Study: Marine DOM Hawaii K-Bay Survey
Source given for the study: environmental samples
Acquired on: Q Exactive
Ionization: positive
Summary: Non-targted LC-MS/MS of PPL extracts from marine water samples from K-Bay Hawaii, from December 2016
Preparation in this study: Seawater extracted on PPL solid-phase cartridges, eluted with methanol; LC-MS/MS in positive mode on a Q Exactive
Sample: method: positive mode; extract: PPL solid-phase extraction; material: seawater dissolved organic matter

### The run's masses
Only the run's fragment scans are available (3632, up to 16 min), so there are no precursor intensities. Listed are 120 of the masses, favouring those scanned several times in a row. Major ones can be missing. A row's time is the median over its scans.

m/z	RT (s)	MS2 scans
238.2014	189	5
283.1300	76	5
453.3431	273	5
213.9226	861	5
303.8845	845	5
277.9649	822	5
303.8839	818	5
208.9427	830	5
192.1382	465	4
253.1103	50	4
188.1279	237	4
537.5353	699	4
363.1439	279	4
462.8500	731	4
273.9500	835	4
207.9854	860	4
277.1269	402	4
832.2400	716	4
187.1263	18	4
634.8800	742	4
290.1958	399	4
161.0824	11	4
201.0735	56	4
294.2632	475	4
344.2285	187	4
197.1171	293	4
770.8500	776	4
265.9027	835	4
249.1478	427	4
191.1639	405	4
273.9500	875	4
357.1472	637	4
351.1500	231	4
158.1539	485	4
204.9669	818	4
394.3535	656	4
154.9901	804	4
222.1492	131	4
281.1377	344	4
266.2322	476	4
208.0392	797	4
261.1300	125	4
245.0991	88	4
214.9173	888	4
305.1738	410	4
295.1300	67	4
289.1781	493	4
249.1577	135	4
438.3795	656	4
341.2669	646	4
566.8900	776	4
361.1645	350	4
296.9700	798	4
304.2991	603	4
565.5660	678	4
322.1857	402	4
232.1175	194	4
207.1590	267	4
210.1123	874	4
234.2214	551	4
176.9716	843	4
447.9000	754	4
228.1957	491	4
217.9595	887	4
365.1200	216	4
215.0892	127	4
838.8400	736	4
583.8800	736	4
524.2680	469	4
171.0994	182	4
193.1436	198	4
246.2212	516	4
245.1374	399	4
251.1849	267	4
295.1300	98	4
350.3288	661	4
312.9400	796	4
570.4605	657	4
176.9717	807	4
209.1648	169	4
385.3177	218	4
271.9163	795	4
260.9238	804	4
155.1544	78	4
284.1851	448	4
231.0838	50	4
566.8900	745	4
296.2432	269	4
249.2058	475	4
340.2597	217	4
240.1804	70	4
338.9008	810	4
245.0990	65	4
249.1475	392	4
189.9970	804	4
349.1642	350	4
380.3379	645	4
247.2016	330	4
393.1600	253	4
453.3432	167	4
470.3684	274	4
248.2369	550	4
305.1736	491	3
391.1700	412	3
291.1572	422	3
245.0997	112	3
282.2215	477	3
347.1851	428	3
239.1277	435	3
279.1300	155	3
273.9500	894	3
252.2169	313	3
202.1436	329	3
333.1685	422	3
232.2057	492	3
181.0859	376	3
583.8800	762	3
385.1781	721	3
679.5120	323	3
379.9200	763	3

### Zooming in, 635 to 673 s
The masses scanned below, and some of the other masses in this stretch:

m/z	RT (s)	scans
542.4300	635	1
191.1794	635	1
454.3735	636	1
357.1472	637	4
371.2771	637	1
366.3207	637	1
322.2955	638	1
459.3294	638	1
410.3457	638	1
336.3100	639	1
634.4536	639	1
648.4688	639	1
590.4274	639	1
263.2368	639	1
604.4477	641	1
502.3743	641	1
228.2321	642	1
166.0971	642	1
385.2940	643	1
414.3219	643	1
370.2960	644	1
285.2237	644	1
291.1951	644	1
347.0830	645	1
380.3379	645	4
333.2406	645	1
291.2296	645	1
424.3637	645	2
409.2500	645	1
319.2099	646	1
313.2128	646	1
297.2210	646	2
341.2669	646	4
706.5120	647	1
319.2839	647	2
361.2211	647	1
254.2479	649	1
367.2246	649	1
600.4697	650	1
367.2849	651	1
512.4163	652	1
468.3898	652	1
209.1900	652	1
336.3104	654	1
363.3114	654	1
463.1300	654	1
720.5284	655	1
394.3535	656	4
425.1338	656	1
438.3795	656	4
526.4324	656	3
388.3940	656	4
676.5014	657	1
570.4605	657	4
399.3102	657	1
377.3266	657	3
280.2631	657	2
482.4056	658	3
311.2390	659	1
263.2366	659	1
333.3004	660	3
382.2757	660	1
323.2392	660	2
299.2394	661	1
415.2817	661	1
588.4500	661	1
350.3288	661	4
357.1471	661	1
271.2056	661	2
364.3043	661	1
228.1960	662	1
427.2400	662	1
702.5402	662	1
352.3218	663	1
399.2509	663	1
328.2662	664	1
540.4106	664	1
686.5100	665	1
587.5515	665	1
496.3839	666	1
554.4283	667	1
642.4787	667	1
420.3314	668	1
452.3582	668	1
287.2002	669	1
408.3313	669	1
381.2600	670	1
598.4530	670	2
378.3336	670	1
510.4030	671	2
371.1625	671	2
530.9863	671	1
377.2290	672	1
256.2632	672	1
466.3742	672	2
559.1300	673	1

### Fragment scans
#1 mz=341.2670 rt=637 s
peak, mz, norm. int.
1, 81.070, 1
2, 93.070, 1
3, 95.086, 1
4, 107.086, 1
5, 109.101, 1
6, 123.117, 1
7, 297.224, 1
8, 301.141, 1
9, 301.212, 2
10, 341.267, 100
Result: Ion formula C18H38NaO4+; adduct and structure open. This ion alone may not settle the call. Confidence 0.97.
Assigned peaks:
341.267 precursor
123.117 C9H15+
109.101 C8H13+
107.086 C8H11+
95.086 C7H11+
93.070 C7H9+
81.070 C6H9+

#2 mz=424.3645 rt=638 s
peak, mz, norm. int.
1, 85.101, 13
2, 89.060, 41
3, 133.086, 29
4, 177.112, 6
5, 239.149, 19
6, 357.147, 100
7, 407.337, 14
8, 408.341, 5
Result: Ion formula C22H50NO6+; adduct and structure open. Confidence 0.99. Class: Organooxygen compounds.
Assigned peaks:
407.337 C22H47O6+ (loss of NH3)
239.149 C10H23O6+ (loss of C12H27N)
85.101 C6H13+

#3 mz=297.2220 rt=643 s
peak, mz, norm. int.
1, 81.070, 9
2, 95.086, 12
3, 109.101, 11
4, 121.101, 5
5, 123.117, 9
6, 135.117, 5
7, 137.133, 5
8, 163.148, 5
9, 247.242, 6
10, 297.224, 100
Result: Tentative formulas, best first: C21H29O+ 0.45. Small ions: 163.148 C12H19+, 137.133 C10H17+, 135.117 C10H15+, 123.117 C9H15+, 121.101 C9H13+, 109.101 C8H13+, 95.086 C7H11+, 81.070 C6H9+.

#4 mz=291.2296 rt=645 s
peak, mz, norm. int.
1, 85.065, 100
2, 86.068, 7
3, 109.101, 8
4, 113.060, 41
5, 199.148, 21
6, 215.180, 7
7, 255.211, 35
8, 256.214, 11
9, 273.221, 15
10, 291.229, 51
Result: Tentative formulas, best first: C19H31O2+ 0.79. Under C19H31O2+: assigned product ions: 273.221 C19H29O+, 255.211 C19H27+, 215.180 C16H23+, 113.060 C6H9O2+, 109.101 C8H13+, 85.065 C5H9O+. Losses from the precursor: H2O to 273.221.

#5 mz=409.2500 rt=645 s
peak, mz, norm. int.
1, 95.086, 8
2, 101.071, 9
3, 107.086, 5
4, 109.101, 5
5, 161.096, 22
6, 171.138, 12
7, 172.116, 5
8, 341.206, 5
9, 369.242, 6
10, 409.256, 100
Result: Small ions: 109.101 C8H13+, 107.086 C8H11+, 101.071 C4H9N2O+, 95.086 C7H11+.

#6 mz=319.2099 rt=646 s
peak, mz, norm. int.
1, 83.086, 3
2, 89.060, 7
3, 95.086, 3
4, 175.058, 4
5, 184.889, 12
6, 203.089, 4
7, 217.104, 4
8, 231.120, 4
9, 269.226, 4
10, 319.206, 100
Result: Small ions: 95.086 C7H11+, 89.060 C4H9O2+, 83.086 C6H11+. Often a marker: 89.060 (polyethylene glycol unit); isomers are possible.

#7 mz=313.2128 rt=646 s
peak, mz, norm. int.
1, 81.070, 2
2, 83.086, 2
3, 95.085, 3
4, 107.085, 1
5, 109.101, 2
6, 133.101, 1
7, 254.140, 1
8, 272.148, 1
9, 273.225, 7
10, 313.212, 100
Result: Likely formula C19H30O2 ([M+Na]+, ion C19H30NaO2+). This ion alone may not settle the call. Confidence 0.70.
Assigned peaks:
313.212 precursor
133.101 C10H13+ (loss of C9H17NaO2)
109.101 C8H13+
107.085 C8H11+
95.085 C7H11+
83.086 C6H11+
81.070 C6H9+

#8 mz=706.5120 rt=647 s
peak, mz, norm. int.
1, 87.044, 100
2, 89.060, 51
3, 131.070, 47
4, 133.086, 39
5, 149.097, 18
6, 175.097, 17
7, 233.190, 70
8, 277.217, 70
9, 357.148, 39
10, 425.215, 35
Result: Likely formula C37H68O11 ([M+NH4]+, ion C37H72NO11+). Confidence 0.87.
Assigned peaks:
277.217 C18H29O2+
233.190 C16H25O+
175.097 C8H15O4+
149.097 C10H13O+
131.070 C6H11O3+
87.044 C4H7O2+

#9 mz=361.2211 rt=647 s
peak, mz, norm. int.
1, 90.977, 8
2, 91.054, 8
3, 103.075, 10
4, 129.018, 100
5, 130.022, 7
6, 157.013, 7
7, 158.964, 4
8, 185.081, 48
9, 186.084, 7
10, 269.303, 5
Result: [M+H]+ of C18H32O7, probably Tributyl citrate, CCCCOC(=O)CC(O)(CC(=O)OCCCC)C(=O)OCCCC. Confidence 0.74.
Assigned peaks:
185.081 C9H13O4+ (loss of C9H20O3)
157.013 C6H5O5+
129.018 C5H5O4+
103.075 C5H11O2+
91.054 C7H7+
Structure candidates for C18H32O7 [M+H]+, most likely first:
74% Tributyl citrate, CCCCOC(=O)CC(O)(CC(=O)OCCCC)C(=O)OCCCC
6% tris(2-methylpropyl) 2-hydroxypropane-1,2,3-tricarboxylate, CC(C)COC(=O)CC(O)(CC(=O)OCC(C)C)C(=O)OCC(C)C
5% dibutyl 2-(1-butylperoxyethenyl)-2-hydroxybutanedioate, C=C(OOCCCC)C(O)(CC(=O)OCCCC)C(=O)OCCCC
15% other

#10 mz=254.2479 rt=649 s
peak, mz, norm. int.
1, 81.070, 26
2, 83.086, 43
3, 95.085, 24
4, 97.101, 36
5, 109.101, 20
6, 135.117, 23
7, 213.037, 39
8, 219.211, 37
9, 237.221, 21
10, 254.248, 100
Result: Likely formula C16H31NO ([M+H]+, ion C16H32NO+). Confidence 0.72.
Assigned peaks:
254.248 precursor
237.221 C16H29O+ (loss of NH3)
219.211 C16H27+ (loss of H2O + NH3)
135.117 C10H15+
109.101 C8H13+ (loss of C8H19NO)
97.101 C7H13+ (loss of C9H19NO)
95.085 C7H11+ (loss of C9H21NO)
83.086 C6H11+ (loss of C10H21NO)
81.070 C6H9+ (loss of C10H23NO)

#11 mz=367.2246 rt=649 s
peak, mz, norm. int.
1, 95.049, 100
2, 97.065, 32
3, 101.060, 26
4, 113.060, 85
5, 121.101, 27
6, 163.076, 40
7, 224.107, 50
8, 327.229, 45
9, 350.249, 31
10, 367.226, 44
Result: Small ions: 121.101 C9H13+.

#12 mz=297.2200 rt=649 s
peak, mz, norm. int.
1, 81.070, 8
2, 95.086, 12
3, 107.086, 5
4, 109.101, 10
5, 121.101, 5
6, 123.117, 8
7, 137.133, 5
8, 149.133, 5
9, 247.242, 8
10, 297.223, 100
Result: Tentative formulas, best first: C21H29O+ 0.49. Small ions: 149.133 C11H17+, 137.133 C10H17+, 123.117 C9H15+, 121.101 C9H13+, 109.101 C8H13+, 107.086 C8H11+, 95.086 C7H11+, 81.070 C6H9+.

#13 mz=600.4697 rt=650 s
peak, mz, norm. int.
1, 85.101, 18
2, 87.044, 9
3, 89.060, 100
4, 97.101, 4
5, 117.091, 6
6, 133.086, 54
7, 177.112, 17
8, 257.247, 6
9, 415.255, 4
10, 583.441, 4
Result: Likely formula C30H62O10 ([M+NH4]+, ion C30H66NO10+). Confidence 0.91. Class: Organooxygen compounds. A better scan would help confirm this.
Assigned peaks:
415.255 C18H39O10+ (loss of C12H27N)
257.247 C16H33O2+
177.112 C8H17O4+
133.086 C6H13O3+
117.091 C6H13O2+
89.060 C4H9O2+
87.044 C4H7O2+
85.101 C6H13+
Structure candidates for C30H62O10 [M+NH4]+, most likely first:
46% CCCCCCCCCCOCC(C)OCC(C)OCCOCCOCCOCCOCCOCCOCCO
3% Polidocanol, CCCCCCCCCCCCOCCOCCOCCOCCOCCOCCOCCOCCOCCO
51% other

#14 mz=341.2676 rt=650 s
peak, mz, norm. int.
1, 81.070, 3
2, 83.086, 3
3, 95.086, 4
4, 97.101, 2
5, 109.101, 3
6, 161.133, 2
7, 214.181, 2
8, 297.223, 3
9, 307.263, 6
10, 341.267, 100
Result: Ion formula probably C20H37O4+. A better scan would help confirm this. Confidence 0.70.
Assigned peaks:
341.267 precursor
161.133 C12H17+
109.101 C8H13+
97.101 C7H13+
95.086 C7H11+
83.086 C6H11+
81.070 C6H9+

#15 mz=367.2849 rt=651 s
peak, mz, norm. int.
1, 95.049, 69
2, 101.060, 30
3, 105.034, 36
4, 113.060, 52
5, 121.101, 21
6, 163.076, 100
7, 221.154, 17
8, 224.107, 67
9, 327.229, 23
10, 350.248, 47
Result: Ion formula probably C22H39O4+. A better scan would help confirm this. Confidence 0.88.
Assigned peaks:
221.154 C14H21O2+ (loss of C8H18O2)
163.076 C10H11O2+
121.101 C9H13+
113.060 C6H9O2+
105.034 C7H5O+
101.060 C5H9O2+
95.049 C6H7O+

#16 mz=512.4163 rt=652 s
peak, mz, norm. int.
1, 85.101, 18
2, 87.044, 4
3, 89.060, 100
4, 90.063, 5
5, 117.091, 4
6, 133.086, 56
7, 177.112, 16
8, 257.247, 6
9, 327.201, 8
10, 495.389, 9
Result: [M+NH4]+ of C26H54O8; probably Dodecylheptaglycol, CCCCCCCCCCCCOCCOCCOCCOCCOCCOCCOCCO or a near isomer. Confidence 0.70.
Assigned peaks:
495.389 C26H55O8+ (loss of NH3)
327.201 C14H31O8+ (loss of C12H27N)
257.247 C16H33O2+
177.112 C8H17O4+
133.086 C6H13O3+
89.060 C4H9O2+
87.044 C4H7O2+
85.101 C6H13+

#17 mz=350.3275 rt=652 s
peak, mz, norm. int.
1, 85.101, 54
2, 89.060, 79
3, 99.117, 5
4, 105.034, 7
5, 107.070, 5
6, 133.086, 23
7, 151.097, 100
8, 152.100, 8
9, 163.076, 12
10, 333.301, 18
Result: [M+NH4]+ of C19H40O4; a weak lead is 2-[2-(2-tridecoxyethoxy)ethoxy]ethanol, CCCCCCCCCCCCCOCCOCCOCCO or something close to it. Confidence 0.56. Class: Organooxygen compounds.
Assigned peaks:
333.301 C19H41O4+ (loss of NH3)
151.097 C6H15O4+ (loss of C13H29N)
107.070 C4H11O3+
99.117 C7H15+
85.101 C6H13+

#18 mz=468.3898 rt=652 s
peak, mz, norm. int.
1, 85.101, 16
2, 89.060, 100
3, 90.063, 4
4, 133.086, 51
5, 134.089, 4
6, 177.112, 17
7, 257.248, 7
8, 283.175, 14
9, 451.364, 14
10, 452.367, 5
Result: Likely formula C24H50O7 ([M+NH4]+, ion C24H54NO7+). Confidence 0.81. Class: Organooxygen compounds.
Assigned peaks:
451.364 C24H51O7+ (loss of NH3)
283.175 C12H27O7+ (loss of C12H27N)
257.248 C16H33O2+
85.101 C6H13+
Structure candidates for C24H50O7 [M+NH4]+, most likely first:
38% Hexaethylene glycol monododecyl ether, CCCCCCCCCCCCOCCOCCOCCOCCOCCOCCO
5% CCCCCCCCCCC(C)OCCOCCOCCOCCOCCOCCO (in silico)
57% other

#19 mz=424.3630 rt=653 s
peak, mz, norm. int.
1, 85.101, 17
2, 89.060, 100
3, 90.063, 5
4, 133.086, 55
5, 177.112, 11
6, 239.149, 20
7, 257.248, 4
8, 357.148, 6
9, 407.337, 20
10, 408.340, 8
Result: [M+NH4]+ of C22H46O6; probably Laureth-5, CCCCCCCCCCCCOCCOCCOCCOCCOCCO or a near isomer. Confidence 0.82.
Assigned peaks:
407.337 C22H47O6+ (loss of NH3)
239.149 C10H23O6+ (loss of C12H27N)
85.101 C6H13+

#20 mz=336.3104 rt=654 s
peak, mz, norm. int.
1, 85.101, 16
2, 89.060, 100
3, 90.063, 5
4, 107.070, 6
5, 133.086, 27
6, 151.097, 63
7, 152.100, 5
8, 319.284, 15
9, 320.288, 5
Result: [M+NH4]+ of C18H38O4; probably Triethylene Glycol Monododecyl Ether, CCCCCCCCCCCCOCCOCCOCCO or a near isomer. Confidence 0.72.
Assigned peaks:
319.284 C18H39O4+ (loss of NH3)
151.097 C6H15O4+ (loss of C12H27N)
107.070 C4H11O3+
85.101 C6H13+

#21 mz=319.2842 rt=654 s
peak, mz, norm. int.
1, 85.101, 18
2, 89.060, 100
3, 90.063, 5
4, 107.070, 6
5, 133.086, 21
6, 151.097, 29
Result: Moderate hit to Triethylene Glycol Monododecyl Ether, OCCOCCOCCOCCCCCCCCCCCC; C18H38O4 as [M+H]+. The formula is firmer than the structure. The spectrum does not place double bonds or branches.
Assigned peaks:
151.097 C6H15O4+ (loss of C12H24)
107.070 C4H11O3+
85.101 C6H13+

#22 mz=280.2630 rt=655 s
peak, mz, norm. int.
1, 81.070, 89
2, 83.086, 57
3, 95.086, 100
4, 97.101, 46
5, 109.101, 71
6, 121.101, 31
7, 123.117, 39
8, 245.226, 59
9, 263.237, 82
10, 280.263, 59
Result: Probably FA 18:2 amide, C18H33NO, as [M+H]+. Confidence 0.79.
Assigned peaks:
280.263 precursor
263.237 C18H31O+ (loss of NH3)
245.226 C18H29+ (loss of H2O + NH3)
123.117 C9H15+ (loss of C9H19NO)
121.101 C9H13+ (loss of C9H21NO)
109.101 C8H13+ (loss of C10H21NO)
97.101 C7H13+ (loss of C11H21NO)
95.086 C7H11+ (loss of C11H23NO)
83.086 C6H11+ (loss of C12H23NO)
81.070 C6H9+ (loss of C12H25NO)

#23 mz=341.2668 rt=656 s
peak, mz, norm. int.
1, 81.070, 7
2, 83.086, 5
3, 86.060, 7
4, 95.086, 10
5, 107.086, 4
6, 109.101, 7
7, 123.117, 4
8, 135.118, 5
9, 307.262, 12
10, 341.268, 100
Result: Comes out with scan 21, and together they fit one molecule, C18H38O4, as [M+H]+ there and [M+Na]+ here. Going by this scan only: Ion formula probably C20H37O4+. The call may need more than this one scan. Confidence 0.65.
Assigned peaks:
341.268 precursor
135.118 C10H15+
123.117 C9H15+
109.101 C8H13+
107.086 C8H11+
95.086 C7H11+
83.086 C6H11+
81.070 C6H9+

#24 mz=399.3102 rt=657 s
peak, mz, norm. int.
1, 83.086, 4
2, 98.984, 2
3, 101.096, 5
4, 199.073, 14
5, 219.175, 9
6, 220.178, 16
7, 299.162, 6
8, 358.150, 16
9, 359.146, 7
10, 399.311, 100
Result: Small ions: 83.086 C6H11+.

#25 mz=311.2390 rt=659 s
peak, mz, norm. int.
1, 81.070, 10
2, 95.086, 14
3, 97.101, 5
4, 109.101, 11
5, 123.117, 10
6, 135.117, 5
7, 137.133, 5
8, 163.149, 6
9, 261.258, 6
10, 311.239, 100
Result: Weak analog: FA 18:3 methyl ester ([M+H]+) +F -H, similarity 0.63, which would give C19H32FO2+. Tentative formulas, best first: C19H35OS+ 0.11. Small ions: 163.149 C12H19+, 137.133 C10H17+, 135.117 C10H15+, 123.117 C9H15+, 109.101 C8H13+, 97.101 C7H13+, 95.086 C7H11+, 81.070 C6H9+.

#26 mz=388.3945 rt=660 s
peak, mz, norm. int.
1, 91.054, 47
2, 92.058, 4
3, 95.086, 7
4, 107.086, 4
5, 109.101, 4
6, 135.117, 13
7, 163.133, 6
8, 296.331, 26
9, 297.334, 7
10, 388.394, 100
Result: [M]+ of C27H50N; probably N-Benzyldimethylstearyl ammonium, CCCCCCCCCCCCCCCCCC[N+](C)(C)Cc1ccccc1 or a near isomer. Confidence 0.87. Class: Benzene and substituted derivatives.
Assigned peaks:
388.394 precursor
296.331 C20H42N+ (loss of C7H8)
135.117 C10H15+
109.101 C8H13+
107.086 C8H11+
95.086 C7H11+
91.054 C7H7+

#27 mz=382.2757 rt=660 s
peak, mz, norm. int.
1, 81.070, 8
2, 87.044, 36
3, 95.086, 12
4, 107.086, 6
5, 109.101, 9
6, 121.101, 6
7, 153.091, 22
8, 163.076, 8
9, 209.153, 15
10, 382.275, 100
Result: Tentative formulas, best first: C25H36NO2+ 0.52; C22H40NO2S+ 0.15. Under C25H36NO2+: peaks explained: 209.153 C13H21O2+, 163.076 C10H11O2+, 153.091 C9H13O2+, 121.101 C9H13+, 109.101 C8H13+, 107.086 C8H11+, 95.086 C7H11+, 87.044 C4H7O2+, 81.070 C6H9+.

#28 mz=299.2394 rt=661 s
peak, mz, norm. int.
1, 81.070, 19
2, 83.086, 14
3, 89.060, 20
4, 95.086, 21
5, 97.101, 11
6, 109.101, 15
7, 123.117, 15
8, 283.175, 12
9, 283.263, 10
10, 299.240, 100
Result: Likely formula C18H34OS ([M+H]+, ion C18H35OS+). A better scan would help confirm this. Confidence 0.79.
Assigned peaks:
299.240 precursor
123.117 C9H15+ (loss of C9H20OS)
109.101 C8H13+ (loss of C10H22OS)
97.101 C7H13+
95.086 C7H11+
83.086 C6H11+
81.070 C6H9+

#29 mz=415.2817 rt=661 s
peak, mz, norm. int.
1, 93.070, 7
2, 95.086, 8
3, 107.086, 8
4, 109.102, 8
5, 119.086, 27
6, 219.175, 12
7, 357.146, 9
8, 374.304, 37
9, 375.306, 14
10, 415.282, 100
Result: Likely formula C21H44O5 ([M+K]+, ion C21H44KO5+). This ion alone may not settle the call. Confidence 0.77.
Assigned peaks:
415.282 precursor
219.175 C15H23O+
119.086 C9H11+
109.102 C8H13+
107.086 C8H11+
95.086 C7H11+
93.070 C7H9+

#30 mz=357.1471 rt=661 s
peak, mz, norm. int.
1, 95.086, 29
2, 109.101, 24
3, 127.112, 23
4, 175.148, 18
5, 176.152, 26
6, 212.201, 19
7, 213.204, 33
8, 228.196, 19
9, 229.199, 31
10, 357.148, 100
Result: Small ions: 109.101 C8H13+, 95.086 C7H11+.

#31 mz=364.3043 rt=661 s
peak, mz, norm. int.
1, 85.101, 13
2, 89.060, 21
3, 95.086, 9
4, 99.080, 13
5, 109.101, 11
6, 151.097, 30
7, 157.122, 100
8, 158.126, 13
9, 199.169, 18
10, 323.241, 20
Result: Ion formula probably C19H42NO5+. Confidence 0.67.
Assigned peaks:
199.169 C12H23O2+
157.122 C9H17O2+
151.097 C6H15O4+
109.101 C8H13+
99.080 C6H11O+
95.086 C7H11+
85.101 C6H13+

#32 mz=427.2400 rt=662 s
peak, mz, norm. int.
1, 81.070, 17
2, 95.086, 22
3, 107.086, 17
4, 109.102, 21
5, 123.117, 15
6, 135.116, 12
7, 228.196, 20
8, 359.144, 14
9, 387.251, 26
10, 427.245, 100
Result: Small ions: 135.116 C10H15+, 123.117 C9H15+, 109.102 C8H13+, 107.086 C8H11+, 95.086 C7H11+, 81.070 C6H9+.

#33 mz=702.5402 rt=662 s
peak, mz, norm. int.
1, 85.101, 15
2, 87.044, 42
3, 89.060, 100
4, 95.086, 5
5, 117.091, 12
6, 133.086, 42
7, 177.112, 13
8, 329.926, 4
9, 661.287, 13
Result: Likely formula C35H72O12 ([M+NH4]+, ion C35H76NO12+). Confidence 0.78.
Assigned peaks:
177.112 C8H17O4+
133.086 C6H13O3+
117.091 C6H13O2+
95.086 C7H11+
89.060 C4H9O2+
87.044 C4H7O2+
85.101 C6H13+
Structure candidates for C35H72O12 [M+NH4]+, most likely first:
47% CCCCCCCCCCCCCOCCOCCOCCOCCOCCOCCOCCOCCOCCOCCOCCO
4% CC(C)CCCCCCCCCCOCCOCCOCCOCCOCCOCCOCCOCCOCCOCCOCCO
49% other

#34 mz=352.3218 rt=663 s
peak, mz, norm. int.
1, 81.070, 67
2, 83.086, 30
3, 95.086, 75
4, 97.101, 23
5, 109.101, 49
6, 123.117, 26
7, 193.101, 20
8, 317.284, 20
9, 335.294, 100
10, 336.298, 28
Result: Tentatively the lipid FA 22:3 (C22H38O2, [M+NH4]+). Confidence 0.54.
Assigned peaks:
335.294 C22H39O2+ (loss of NH3)
317.284 C22H37O+ (loss of H2O + NH3)
123.117 C9H15+
109.101 C8H13+
97.101 C7H13+
95.086 C7H11+
83.086 C6H11+
81.070 C6H9+

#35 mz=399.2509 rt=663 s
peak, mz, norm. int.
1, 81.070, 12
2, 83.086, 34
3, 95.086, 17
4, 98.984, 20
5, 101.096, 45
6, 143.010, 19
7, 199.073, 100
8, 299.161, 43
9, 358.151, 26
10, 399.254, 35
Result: Tentatively Tri(butoxyethyl)phosphate, CCCCOCCOP(=O)(OCCOCCCC)OCCOCCCC (C18H39O7P, [M+H]+). Confidence 0.69.
Assigned peaks:
399.254 precursor
299.161 C12H28O6P+ (loss of C6H12O)
199.073 C6H16O5P+
143.010 C2H8O5P+
101.096 C6H13O+
98.984 H4O4P+
95.086 C7H11+
83.086 C6H11+
81.070 C6H9+
Structure candidates for C18H39O7P [M+H]+, most likely first:
69% Tri(butoxyethyl)phosphate, CCCCOCCOP(=O)(OCCOCCCC)OCCOCCCC
31% other

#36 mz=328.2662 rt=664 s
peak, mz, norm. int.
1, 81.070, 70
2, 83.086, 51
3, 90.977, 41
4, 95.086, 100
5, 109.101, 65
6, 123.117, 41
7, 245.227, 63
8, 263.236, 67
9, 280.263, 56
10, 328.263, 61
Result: Tentative formulas, best first: C19H38NOS+ 0.86. Top candidate: [M+H]+ of C19H37NOS. Under C19H38NOS+: fragments: 280.263 C18H34NO+, 263.236 C18H31O+, 245.227 C18H29+, 123.117 C9H15+, 109.101 C8H13+, 95.086 C7H11+, 83.086 C6H11+, 81.070 C6H9+. Losses from the precursor: CH4S to 280.263.

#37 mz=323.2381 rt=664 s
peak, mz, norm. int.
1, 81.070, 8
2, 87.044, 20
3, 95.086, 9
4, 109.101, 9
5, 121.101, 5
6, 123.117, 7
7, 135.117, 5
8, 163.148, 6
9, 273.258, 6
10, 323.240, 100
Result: Small ions: 163.148 C12H19+, 135.117 C10H15+, 123.117 C9H15+, 121.101 C9H13+, 109.101 C8H13+, 95.086 C7H11+, 87.044 C4H7O2+, 81.070 C6H9+.

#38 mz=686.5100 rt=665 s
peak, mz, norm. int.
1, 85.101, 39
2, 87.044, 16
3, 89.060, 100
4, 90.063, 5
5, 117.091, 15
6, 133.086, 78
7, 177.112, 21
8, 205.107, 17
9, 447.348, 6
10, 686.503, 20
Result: Ion formula probably C34H72NO12+. Confidence 0.58.
Assigned peaks:
686.503 precursor
205.107 C9H17O5+
177.112 C8H17O4+
133.086 C6H13O3+
117.091 C6H13O2+
89.060 C4H9O2+
87.044 C4H7O2+
85.101 C6H13+

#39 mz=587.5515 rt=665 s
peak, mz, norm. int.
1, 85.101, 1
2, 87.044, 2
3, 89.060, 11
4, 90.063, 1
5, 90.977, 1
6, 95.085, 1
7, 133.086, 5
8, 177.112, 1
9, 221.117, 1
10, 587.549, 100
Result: Likely formula C36H72N2O2 ([M+Na]+, ion C36H72N2NaO2+). This ion alone may not settle the call. Confidence 0.70.
Assigned peaks:
587.549 precursor
95.085 C7H11+
87.044 C4H7O2+
85.101 C6H13+

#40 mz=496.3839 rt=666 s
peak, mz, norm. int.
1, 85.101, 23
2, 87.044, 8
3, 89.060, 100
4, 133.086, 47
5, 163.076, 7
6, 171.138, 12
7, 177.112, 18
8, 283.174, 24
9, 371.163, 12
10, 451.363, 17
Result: Likely formula C25H50O8 ([M+NH4]+, ion C25H54NO8+). Confidence 0.73.
Assigned peaks:
451.363 C24H51O7+ (loss of CH3NO)
283.174 C12H27O7+
177.112 C8H17O4+
171.138 C10H19O2+
163.076 C10H11O2+
133.086 C6H13O3+
89.060 C4H9O2+
87.044 C4H7O2+
85.101 C6H13+
Structure candidates for C25H50O8 [M+NH4]+, most likely first:
16% CCCCCCCCCCCCOCCOCCOCCOCCOCCOCCOC=O (in silico)
84% other

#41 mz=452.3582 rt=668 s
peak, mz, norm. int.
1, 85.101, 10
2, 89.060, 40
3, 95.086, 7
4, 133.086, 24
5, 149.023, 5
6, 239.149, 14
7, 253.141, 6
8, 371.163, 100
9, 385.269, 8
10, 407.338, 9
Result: Likely formula C23H46O7 ([M+NH4]+, ion C23H50NO7+). Some main peaks are unassigned, so the spectrum may be mixed.

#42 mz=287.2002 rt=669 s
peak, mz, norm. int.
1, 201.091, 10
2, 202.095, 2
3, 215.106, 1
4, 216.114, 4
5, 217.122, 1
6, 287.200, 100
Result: Likely formula C19H26O2 ([M+H]+, ion C19H27O2+). Confidence 0.72.
Assigned peaks:
287.200 precursor
217.122 C14H17O2+ (loss of C5H10)
216.114 C14H16O2+•
215.106 C14H15O2+ (loss of C5H12)
201.091 C13H13O2+ (loss of C6H14)

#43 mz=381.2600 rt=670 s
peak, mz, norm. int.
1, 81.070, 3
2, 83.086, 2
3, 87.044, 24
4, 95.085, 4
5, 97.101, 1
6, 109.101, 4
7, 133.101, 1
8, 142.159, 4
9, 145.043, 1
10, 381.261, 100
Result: Tentative formulas, best first: C18H41N2O2S2+ 0.18. Small ions: 142.159 C9H20N+, 133.101 C10H13+, 109.101 C8H13+, 97.101 C7H13+, 95.085 C7H11+, 87.044 C4H7O2+, 83.086 C6H11+, 81.070 C6H9+.

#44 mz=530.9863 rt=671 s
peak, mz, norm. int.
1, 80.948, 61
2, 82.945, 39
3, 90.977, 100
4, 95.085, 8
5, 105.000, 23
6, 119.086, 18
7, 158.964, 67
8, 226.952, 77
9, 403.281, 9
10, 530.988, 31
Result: Small ions: 119.086 C9H11+, 95.085 C7H11+.

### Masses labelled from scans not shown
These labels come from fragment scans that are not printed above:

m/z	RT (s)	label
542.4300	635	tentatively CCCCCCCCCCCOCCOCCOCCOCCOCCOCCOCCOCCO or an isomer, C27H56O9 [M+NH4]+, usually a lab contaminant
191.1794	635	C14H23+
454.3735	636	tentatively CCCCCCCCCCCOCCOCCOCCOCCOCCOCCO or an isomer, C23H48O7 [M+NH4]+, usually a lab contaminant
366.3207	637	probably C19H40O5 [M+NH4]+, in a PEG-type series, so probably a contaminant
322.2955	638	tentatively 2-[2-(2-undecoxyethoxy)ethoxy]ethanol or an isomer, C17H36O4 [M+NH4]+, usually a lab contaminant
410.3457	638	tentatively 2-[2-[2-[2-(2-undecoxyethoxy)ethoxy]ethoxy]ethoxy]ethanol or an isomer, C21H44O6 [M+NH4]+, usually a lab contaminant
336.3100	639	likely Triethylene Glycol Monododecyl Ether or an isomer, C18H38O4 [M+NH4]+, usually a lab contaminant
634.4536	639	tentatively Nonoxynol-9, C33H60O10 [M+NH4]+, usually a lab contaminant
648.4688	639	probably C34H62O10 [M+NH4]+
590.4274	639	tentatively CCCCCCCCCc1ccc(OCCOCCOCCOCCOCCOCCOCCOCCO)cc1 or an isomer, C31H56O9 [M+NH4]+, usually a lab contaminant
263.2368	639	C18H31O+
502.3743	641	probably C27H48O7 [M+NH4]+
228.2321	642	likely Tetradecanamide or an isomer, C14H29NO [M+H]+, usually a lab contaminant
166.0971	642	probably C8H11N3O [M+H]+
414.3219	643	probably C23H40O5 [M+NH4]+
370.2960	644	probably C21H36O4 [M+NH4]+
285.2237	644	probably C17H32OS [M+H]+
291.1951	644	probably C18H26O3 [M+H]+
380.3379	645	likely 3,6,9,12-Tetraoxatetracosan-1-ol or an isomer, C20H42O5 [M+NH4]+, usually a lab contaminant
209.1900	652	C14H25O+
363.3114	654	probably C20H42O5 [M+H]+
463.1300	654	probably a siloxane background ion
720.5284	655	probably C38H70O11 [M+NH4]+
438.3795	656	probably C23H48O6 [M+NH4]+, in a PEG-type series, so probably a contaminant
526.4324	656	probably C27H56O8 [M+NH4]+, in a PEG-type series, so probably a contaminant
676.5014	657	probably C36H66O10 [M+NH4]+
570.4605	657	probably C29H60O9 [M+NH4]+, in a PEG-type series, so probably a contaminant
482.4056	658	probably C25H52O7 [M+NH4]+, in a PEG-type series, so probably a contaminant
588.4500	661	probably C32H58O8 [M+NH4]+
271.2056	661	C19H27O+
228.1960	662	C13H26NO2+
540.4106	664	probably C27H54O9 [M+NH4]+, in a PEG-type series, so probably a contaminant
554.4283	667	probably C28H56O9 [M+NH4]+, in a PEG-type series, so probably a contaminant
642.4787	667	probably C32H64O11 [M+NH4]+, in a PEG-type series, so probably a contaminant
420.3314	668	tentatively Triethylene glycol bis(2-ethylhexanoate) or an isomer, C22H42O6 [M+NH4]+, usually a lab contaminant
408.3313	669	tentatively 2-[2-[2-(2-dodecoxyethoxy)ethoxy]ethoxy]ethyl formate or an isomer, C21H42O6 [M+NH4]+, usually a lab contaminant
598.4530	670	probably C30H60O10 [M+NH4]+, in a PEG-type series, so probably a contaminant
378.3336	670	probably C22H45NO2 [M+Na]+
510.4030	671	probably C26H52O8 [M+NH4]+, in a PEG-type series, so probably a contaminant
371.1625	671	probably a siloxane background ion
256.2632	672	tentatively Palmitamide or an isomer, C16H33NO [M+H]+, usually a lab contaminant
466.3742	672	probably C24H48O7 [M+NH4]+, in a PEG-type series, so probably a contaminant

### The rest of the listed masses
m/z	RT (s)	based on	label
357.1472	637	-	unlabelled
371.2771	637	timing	probably [M+Na]+ of the molecule that gives 366.3207 (C19H40O5), in a PEG-type series, so probably a contaminant
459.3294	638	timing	probably [M+Na]+ of the molecule that gives 454.3735 (tentatively CCCCCCCCCCCOCCOCCOCCOCCOCCOCCO or an isomer), usually a lab contaminant
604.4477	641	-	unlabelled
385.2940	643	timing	probably [M+Na]+ of the molecule that gives 380.3379 (likely 3,6,9,12-Tetraoxatetracosan-1-ol or an isomer), usually a lab contaminant
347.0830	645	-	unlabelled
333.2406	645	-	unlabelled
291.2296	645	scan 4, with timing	probably [M+H]+ of the molecule that gives 313.2128 (C19H30O2)
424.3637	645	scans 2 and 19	likely Laureth-5 or an isomer, C22H46O6 [M+NH4]+, usually a lab contaminant
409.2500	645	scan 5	unlabelled
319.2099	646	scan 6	unlabelled
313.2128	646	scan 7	probably C19H30O2 [M+Na]+
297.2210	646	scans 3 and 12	unlabelled
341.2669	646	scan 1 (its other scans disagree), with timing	probably [M+Na]+ of the molecule that gives 319.2839 (tentatively Triethylene Glycol Monododecyl Ether or an isomer), usually a lab contaminant
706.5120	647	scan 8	probably C37H68O11 [M+NH4]+
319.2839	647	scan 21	tentatively Triethylene Glycol Monododecyl Ether or an isomer, C18H38O4 [M+H]+, usually a lab contaminant
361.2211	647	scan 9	likely Tributyl citrate, C18H32O7 [M+H]+, usually a lab contaminant
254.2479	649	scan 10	probably C16H31NO [M+H]+
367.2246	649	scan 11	unlabelled
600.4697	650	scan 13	probably C30H62O10 [M+NH4]+, in a PEG-type series, so probably a contaminant
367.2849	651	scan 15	tentatively C22H39O4+
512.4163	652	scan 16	likely Dodecylheptaglycol or an isomer, C26H54O8 [M+NH4]+, usually a lab contaminant
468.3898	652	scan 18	probably C24H50O7 [M+NH4]+, in a PEG-type series, so probably a contaminant
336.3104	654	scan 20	likely Triethylene Glycol Monododecyl Ether or an isomer, C18H38O4 [M+NH4]+, usually a lab contaminant
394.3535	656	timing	probably [M+NH4]+ of the molecule that gives 415.2817 (C21H44O5)
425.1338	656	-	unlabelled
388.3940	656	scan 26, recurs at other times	likely N-Benzyldimethylstearyl ammonium or an isomer, C27H50N [M]+, usually a lab contaminant (perhaps background, or a peak's tail)
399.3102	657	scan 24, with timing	probably [M+Na]+ of the molecule that gives 415.2817 (C21H44O5)
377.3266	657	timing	probably [M+H]+ of the molecule that gives 415.2817 (C21H44O5)
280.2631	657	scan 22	likely FA 18:2 amide, C18H33NO [M+H]+
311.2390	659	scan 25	unlabelled
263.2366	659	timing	probably [M+H-NH3]+ of the molecule that gives 280.2631 (likely FA 18:2 amide)
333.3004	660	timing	probably [M+H]+ of the molecule that gives 350.3288 (tentatively 2-[2-(2-tridecoxyethoxy)ethoxy]ethanol or an isomer), usually a lab contaminant
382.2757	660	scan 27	unlabelled
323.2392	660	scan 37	unlabelled
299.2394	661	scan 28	probably C18H34OS [M+H]+
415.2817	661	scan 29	probably C21H44O5 [M+K]+
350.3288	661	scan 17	tentatively 2-[2-(2-tridecoxyethoxy)ethoxy]ethanol or an isomer, C19H40O4 [M+NH4]+, usually a lab contaminant
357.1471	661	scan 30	unlabelled
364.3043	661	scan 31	tentatively C19H42NO5+, in a PEG-type series, so probably a contaminant
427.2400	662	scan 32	unlabelled
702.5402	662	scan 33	probably C35H72O12 [M+NH4]+
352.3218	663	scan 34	tentatively FA 22:3, C22H38O2 [M+NH4]+
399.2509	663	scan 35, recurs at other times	tentatively Tri(butoxyethyl)phosphate, C18H39O7P [M+H]+, usually a lab contaminant (perhaps background, or a peak's tail)
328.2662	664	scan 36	unlabelled
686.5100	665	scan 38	tentatively C34H72NO12+, in a PEG-type series, so probably a contaminant
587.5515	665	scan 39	probably C36H72N2O2 [M+Na]+
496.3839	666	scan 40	probably C25H50O8 [M+NH4]+, in a PEG-type series, so probably a contaminant
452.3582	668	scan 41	probably C23H46O7 [M+NH4]+ (the spectrum may be mixed), in a PEG-type series, so probably a contaminant
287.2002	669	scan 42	probably C19H26O2 [M+H]+
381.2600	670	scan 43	unlabelled
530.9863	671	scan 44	unlabelled
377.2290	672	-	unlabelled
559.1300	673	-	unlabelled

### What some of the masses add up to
- At 636 s, 2 masses probably come from one molecule, tentatively CCCCCCCCCCCOCCOCCOCCOCCOCCOCCO or an isomer (C23H48O7), usually a lab contaminant: 454.3735 [M+NH4]+ and 459.3294 [M+Na]+.
- At 637 s, 2 masses probably come from one molecule, C19H40O5, in a PEG-type series, so probably a contaminant: 366.3207 [M+NH4]+ and 371.2771 [M+Na]+.
- At 645 s, 2 masses probably come from one molecule, likely 3,6,9,12-Tetraoxatetracosan-1-ol or an isomer (C20H42O5), usually a lab contaminant: 380.3379 [M+NH4]+ and 385.2940 [M+Na]+.
- At 646 s, 2 masses probably come from one molecule, C19H30O2: 313.2128 [M+Na]+ and 291.2296 [M+H]+.
- At 647 s, 2 masses probably come from one molecule, tentatively Triethylene Glycol Monododecyl Ether or an isomer (C18H38O4), usually a lab contaminant: 319.2839 [M+H]+ and 341.2669 [M+Na]+.
- At 657 s, 2 masses probably come from one molecule, likely FA 18:2 amide (C18H33NO): 280.2631 [M+H]+ and 263.2366 [M+H-NH3]+.
- At 661 s, 4 masses probably come from one molecule, C21H44O5: 415.2817 [M+K]+, 377.3266 [M+H]+, 399.3102 [M+Na]+ and 394.3535 [M+NH4]+.
- At 661 s, 2 masses probably come from one molecule, tentatively 2-[2-(2-tridecoxyethoxy)ethoxy]ethanol or an isomer (C19H40O4), usually a lab contaminant: 350.3288 [M+NH4]+ and 333.3004 [M+H]+.